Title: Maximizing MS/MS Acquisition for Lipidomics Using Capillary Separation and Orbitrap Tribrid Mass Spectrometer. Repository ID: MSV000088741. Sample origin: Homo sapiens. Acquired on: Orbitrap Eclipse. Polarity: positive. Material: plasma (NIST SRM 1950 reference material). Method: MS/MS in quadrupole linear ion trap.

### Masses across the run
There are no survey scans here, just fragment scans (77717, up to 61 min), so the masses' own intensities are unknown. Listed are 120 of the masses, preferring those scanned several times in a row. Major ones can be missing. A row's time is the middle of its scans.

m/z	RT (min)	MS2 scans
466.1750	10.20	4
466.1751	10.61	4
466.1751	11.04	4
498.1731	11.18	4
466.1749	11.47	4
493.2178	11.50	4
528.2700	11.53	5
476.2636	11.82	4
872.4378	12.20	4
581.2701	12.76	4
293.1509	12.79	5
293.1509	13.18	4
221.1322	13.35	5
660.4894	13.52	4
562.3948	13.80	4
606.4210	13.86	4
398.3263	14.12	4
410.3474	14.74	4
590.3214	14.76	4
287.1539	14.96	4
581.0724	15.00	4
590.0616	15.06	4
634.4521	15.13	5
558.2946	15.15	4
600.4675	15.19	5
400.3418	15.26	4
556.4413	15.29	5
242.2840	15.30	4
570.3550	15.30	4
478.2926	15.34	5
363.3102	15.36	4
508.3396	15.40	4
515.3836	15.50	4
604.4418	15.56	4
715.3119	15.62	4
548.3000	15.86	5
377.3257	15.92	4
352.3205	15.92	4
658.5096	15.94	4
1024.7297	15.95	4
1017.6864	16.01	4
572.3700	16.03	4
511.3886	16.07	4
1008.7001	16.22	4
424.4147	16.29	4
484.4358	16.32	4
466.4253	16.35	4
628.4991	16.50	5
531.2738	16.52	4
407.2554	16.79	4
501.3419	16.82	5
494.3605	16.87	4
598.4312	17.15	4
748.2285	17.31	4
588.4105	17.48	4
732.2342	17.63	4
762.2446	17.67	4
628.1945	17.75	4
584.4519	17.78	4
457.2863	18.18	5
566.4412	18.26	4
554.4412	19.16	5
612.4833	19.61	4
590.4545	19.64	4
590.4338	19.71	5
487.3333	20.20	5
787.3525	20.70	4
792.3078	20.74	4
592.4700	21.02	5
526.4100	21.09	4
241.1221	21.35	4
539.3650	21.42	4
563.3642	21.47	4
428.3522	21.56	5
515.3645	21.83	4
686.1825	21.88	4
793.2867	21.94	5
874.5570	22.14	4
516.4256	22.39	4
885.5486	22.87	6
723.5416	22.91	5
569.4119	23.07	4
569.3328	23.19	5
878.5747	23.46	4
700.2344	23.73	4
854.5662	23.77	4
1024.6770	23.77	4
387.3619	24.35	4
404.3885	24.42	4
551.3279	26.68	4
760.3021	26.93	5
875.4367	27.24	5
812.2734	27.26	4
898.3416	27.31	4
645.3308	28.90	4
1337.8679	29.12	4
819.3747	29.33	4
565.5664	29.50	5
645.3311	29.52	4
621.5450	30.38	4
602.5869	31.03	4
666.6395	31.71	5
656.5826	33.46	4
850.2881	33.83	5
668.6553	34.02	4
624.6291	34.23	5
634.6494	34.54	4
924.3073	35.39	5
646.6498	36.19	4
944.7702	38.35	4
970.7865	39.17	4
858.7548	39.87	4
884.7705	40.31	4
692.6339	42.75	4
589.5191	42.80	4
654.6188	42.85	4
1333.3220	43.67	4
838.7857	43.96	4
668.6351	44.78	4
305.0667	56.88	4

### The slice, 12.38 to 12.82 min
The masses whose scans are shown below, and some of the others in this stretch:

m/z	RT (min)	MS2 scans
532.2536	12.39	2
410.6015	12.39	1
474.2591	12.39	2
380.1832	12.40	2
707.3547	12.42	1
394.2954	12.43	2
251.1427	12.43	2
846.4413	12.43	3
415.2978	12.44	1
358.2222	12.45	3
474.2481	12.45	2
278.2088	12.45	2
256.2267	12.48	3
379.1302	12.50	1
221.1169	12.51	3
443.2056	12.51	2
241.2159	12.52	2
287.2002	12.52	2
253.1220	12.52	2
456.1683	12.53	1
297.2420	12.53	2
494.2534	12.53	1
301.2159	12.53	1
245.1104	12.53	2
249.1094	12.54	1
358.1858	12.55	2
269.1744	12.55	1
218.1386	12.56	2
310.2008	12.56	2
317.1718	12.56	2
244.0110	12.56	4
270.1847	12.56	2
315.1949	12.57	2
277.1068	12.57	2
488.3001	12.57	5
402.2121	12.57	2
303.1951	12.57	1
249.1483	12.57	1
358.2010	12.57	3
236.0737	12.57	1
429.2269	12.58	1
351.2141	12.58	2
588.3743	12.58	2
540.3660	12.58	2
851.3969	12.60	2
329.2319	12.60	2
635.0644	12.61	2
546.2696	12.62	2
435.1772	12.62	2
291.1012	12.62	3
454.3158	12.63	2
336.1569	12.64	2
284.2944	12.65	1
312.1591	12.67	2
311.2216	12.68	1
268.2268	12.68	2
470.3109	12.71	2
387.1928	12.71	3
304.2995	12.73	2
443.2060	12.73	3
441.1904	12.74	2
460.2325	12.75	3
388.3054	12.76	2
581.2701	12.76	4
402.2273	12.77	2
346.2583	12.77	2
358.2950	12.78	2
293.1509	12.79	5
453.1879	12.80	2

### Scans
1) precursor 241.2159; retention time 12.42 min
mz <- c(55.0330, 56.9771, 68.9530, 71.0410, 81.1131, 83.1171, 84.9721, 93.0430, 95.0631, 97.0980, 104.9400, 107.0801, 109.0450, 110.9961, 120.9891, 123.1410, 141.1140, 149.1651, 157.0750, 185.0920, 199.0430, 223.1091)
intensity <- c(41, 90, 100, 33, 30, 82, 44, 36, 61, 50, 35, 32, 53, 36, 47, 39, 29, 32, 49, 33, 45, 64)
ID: No confident formula. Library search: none.

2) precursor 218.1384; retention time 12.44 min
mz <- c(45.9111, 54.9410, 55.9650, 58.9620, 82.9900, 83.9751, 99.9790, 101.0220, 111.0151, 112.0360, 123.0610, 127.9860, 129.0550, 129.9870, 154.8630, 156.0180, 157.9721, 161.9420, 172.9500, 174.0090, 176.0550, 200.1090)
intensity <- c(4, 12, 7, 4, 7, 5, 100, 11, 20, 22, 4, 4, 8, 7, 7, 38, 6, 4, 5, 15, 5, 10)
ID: Ion formula probably C10H20NO4+.

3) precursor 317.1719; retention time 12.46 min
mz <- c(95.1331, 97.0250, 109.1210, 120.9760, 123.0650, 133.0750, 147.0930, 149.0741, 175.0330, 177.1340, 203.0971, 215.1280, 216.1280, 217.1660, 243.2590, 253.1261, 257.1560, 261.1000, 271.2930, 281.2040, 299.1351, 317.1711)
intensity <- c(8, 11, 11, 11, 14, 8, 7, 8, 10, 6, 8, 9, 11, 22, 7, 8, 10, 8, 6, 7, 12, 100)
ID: No confident formula. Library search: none.

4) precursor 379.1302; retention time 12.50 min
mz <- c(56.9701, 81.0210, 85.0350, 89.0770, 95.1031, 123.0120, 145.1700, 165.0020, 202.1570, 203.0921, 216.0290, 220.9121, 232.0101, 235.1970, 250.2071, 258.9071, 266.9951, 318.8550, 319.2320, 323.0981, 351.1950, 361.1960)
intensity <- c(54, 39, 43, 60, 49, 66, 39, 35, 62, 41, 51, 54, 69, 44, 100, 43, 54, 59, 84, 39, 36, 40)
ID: No confident formula. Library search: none.

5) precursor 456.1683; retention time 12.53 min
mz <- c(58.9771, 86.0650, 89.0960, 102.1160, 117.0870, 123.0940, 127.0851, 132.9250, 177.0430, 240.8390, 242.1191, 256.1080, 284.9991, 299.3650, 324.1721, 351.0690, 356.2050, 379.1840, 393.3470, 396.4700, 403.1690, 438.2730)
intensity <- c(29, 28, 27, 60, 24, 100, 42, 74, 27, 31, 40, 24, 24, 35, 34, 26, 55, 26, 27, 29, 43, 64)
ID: No confident formula. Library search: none.

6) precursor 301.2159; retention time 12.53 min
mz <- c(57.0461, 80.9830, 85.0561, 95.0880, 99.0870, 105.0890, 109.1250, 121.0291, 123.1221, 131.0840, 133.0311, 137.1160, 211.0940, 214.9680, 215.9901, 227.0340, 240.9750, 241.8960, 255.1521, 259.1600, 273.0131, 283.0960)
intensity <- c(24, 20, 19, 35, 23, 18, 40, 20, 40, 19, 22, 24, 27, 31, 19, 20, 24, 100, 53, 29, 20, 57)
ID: No confident formula. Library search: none.

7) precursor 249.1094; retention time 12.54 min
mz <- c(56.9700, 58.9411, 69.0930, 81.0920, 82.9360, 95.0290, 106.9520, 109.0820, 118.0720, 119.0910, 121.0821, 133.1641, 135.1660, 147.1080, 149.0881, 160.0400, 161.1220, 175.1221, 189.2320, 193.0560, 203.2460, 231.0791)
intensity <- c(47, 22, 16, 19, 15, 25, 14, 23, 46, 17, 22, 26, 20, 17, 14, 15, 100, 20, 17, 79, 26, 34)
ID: Ion formula probably C12H18NaO4+. Another ion of the same compound would help confirm this. Some main peaks are unassigned, so the spectrum may be mixed.

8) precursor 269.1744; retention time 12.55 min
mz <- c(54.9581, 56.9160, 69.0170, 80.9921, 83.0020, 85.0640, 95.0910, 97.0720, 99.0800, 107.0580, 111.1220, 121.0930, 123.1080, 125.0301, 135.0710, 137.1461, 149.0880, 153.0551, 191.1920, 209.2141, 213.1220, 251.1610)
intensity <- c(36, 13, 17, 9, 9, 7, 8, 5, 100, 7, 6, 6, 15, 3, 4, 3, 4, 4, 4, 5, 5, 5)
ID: Ion formula probably C15H25O4+.

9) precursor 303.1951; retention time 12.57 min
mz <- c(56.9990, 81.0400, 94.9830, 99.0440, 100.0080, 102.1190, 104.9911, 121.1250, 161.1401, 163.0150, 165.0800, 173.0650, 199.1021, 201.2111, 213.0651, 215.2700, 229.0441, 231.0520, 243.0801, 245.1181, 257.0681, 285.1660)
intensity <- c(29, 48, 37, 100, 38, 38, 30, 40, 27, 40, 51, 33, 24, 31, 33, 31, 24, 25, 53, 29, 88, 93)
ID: Ion formula probably C19H27O3+.

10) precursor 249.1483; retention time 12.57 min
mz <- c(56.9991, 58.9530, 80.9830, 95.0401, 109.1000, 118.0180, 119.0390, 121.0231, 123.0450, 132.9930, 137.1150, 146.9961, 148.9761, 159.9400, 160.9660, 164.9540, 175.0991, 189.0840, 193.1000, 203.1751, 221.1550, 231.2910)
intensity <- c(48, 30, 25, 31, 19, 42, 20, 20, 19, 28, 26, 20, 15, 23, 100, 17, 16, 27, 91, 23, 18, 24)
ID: Ion formula probably C15H21O3+. Some main peaks are unassigned, so the spectrum may be mixed.

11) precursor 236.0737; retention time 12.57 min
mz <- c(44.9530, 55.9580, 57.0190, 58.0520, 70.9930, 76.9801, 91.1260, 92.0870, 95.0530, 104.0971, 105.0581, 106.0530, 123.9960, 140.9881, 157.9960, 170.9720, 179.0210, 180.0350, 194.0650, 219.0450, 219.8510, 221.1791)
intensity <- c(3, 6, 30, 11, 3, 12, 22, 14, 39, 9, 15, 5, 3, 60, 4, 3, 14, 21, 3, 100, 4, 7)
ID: The ion is C12H14NO2S+. A better scan would help confirm this.

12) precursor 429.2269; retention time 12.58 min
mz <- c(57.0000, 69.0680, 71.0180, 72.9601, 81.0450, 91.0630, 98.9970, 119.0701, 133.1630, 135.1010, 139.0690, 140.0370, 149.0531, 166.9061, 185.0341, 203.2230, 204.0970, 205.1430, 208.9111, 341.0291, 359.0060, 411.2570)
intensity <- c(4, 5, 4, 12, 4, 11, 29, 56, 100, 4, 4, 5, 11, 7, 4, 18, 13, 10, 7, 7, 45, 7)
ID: Ion formula probably C25H33O6+. A better scan would help confirm this. Some main peaks are unassigned, so the spectrum may be mixed.

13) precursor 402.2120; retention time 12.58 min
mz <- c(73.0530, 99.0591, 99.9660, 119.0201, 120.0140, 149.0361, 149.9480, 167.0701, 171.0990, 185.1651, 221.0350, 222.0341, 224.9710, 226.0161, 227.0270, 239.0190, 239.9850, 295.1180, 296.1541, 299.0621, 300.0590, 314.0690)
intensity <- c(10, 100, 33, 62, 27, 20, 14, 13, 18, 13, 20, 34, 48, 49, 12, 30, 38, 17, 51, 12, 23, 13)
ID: Reads as siloxane background ion. A better scan would help confirm this.

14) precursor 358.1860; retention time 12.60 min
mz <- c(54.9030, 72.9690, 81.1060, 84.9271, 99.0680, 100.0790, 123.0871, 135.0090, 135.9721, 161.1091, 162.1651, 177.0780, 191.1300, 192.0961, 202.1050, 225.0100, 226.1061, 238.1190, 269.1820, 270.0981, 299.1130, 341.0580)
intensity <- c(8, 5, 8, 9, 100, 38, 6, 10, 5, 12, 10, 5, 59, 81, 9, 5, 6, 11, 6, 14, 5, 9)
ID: Ion formula probably C17H28NO7+. A better scan would help confirm this.

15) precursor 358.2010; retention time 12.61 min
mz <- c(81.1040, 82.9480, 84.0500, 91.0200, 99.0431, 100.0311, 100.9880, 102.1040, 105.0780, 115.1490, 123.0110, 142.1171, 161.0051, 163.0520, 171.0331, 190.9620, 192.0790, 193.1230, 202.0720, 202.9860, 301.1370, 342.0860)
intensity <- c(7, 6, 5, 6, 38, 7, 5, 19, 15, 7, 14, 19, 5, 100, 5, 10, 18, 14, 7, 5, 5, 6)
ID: Ion formula probably C21H28NO4+. Some main peaks are unassigned, so the spectrum may be mixed.

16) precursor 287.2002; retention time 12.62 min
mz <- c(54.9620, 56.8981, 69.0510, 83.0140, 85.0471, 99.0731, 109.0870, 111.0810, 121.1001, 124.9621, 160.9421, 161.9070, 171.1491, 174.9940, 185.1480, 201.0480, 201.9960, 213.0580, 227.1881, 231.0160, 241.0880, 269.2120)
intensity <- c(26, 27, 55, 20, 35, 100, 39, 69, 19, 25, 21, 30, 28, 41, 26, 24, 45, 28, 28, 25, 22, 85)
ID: No confident formula. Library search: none.

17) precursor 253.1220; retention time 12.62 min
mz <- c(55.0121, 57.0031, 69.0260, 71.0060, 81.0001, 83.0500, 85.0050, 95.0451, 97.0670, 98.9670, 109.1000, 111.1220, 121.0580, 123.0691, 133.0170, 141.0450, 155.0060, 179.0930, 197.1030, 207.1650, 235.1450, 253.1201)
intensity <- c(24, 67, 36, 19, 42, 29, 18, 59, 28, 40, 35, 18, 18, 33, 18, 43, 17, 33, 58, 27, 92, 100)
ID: No confident formula. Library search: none.

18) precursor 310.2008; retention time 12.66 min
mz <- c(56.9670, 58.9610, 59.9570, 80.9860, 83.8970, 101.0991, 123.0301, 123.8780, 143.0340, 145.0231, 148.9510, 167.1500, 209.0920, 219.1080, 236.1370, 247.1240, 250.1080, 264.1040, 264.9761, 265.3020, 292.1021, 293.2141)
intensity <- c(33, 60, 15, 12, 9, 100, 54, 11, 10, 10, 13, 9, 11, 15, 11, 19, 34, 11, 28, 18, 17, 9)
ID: Ion formula probably C17H28NO4+. A better scan would help confirm this. Some main peaks are unassigned, so the spectrum may be mixed.

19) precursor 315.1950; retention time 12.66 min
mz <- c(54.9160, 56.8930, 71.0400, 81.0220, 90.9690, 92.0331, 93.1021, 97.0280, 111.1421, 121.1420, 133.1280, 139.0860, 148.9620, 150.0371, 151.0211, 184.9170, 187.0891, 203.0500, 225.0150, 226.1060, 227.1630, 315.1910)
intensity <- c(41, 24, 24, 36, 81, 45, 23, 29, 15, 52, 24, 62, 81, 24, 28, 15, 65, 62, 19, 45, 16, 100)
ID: No confident formula. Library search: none.

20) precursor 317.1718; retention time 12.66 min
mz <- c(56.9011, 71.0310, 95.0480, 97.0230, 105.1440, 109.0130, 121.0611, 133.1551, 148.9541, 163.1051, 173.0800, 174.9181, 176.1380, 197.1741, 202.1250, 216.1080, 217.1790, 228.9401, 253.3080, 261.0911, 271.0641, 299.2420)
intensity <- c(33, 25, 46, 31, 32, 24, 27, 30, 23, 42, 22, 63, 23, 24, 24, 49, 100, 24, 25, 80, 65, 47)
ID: Ion formula probably C17H26NaO4+. Another ion of the same compound would help confirm this.

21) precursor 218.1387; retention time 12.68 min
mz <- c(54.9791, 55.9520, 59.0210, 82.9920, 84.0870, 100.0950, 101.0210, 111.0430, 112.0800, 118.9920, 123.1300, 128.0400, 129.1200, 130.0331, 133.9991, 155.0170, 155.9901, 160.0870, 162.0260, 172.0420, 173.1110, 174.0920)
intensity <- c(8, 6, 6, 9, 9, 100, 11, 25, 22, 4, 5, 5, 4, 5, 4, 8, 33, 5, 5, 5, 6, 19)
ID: Ion formula probably C10H20NO4+. Some main peaks are unassigned, so the spectrum may be mixed.

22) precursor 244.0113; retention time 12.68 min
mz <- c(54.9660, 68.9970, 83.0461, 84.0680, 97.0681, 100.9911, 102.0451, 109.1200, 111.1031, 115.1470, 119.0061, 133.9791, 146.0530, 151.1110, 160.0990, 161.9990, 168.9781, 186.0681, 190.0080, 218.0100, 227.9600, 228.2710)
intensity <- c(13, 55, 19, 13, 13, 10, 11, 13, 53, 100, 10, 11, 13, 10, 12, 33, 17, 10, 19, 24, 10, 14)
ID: Mass differences fit C2H5NO2 to 168.9781. No confident formula. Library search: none.

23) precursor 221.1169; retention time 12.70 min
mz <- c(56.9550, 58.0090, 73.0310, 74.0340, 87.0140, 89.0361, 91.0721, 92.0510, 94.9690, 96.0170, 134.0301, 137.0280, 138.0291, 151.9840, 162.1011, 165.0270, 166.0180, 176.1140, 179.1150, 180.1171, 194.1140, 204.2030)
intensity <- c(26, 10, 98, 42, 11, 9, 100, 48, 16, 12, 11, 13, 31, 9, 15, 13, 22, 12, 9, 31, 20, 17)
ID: The ion is C13H17O3+. A better scan would help confirm this. Some main peaks are unassigned, so the spectrum may be mixed.

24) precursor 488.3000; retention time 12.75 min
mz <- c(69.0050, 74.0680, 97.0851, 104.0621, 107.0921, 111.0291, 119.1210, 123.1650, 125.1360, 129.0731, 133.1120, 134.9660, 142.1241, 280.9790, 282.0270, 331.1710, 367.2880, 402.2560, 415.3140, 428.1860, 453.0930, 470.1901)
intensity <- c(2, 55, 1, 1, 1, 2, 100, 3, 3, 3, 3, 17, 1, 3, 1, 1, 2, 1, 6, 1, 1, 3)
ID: Ion formula probably C28H42NO6+. A better scan would help confirm this. Some main peaks are unassigned, so the spectrum may be mixed.

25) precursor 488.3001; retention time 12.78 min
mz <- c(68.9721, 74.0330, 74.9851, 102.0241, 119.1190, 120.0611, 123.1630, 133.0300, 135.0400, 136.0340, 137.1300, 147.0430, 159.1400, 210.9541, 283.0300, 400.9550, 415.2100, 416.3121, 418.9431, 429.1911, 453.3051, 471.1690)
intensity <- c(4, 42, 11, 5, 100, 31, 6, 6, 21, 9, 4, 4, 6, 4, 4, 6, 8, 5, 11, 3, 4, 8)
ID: Ion formula probably C28H42NO6+. A better scan would help confirm this. Some main peaks are unassigned, so the spectrum may be mixed.

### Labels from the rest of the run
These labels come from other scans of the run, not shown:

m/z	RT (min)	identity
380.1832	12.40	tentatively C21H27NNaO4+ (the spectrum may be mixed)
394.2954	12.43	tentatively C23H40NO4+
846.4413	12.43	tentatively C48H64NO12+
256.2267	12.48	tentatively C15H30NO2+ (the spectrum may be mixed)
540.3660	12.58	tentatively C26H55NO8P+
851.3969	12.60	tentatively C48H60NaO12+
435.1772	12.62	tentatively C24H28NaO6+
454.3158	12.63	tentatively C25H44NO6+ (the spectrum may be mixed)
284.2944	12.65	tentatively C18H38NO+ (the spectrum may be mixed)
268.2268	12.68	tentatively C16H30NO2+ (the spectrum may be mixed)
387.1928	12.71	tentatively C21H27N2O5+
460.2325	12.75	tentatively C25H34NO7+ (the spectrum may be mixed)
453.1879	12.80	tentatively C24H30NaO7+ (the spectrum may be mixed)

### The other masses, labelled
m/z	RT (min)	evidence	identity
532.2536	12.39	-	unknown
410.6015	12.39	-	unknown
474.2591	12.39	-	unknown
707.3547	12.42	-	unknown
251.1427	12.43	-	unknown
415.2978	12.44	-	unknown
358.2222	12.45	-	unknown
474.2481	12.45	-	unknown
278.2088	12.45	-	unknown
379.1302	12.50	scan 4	unknown
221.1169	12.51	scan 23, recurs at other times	probably C13H17O3+ (the spectrum may be mixed) (perhaps background, or a peak's tail)
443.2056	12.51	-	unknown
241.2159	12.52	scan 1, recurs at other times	unknown (perhaps background, or a peak's tail)
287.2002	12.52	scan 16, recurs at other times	unknown (perhaps background, or a peak's tail)
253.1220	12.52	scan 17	unknown
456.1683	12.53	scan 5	unknown
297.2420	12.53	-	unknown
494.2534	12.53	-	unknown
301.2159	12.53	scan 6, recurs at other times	unknown (perhaps background, or a peak's tail)
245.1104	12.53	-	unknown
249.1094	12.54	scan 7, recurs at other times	tentatively C12H18NaO4+ (the spectrum may be mixed) (perhaps background, or a peak's tail)
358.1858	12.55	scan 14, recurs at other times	tentatively C17H28NO7+ (perhaps background, or a peak's tail)
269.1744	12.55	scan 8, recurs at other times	tentatively C15H25O4+ (perhaps background, or a peak's tail)
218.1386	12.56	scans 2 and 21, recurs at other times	tentatively C10H20NO4+ (perhaps background, or a peak's tail)
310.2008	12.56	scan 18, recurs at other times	tentatively C17H28NO4+ (the spectrum may be mixed) (perhaps background, or a peak's tail)
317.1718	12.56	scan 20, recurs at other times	tentatively C17H26NaO4+ (perhaps background, or a peak's tail)
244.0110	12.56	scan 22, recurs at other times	unknown (perhaps background, or a peak's tail)
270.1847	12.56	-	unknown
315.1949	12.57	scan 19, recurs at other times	unknown (perhaps background, or a peak's tail)
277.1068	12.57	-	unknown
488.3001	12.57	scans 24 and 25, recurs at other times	tentatively C28H42NO6+ (the spectrum may be mixed) (perhaps background, or a peak's tail)
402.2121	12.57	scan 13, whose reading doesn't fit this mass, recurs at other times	unknown (perhaps background, or a peak's tail)
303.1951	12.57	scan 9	tentatively C19H27O3+
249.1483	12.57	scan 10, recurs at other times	tentatively C15H21O3+ (the spectrum may be mixed) (perhaps background, or a peak's tail)
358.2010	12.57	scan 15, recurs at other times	tentatively C21H28NO4+ (the spectrum may be mixed) (perhaps background, or a peak's tail)
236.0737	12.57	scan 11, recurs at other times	probably C12H14NO2S+ (perhaps background, or a peak's tail)
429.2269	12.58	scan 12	tentatively C25H33O6+ (the spectrum may be mixed)
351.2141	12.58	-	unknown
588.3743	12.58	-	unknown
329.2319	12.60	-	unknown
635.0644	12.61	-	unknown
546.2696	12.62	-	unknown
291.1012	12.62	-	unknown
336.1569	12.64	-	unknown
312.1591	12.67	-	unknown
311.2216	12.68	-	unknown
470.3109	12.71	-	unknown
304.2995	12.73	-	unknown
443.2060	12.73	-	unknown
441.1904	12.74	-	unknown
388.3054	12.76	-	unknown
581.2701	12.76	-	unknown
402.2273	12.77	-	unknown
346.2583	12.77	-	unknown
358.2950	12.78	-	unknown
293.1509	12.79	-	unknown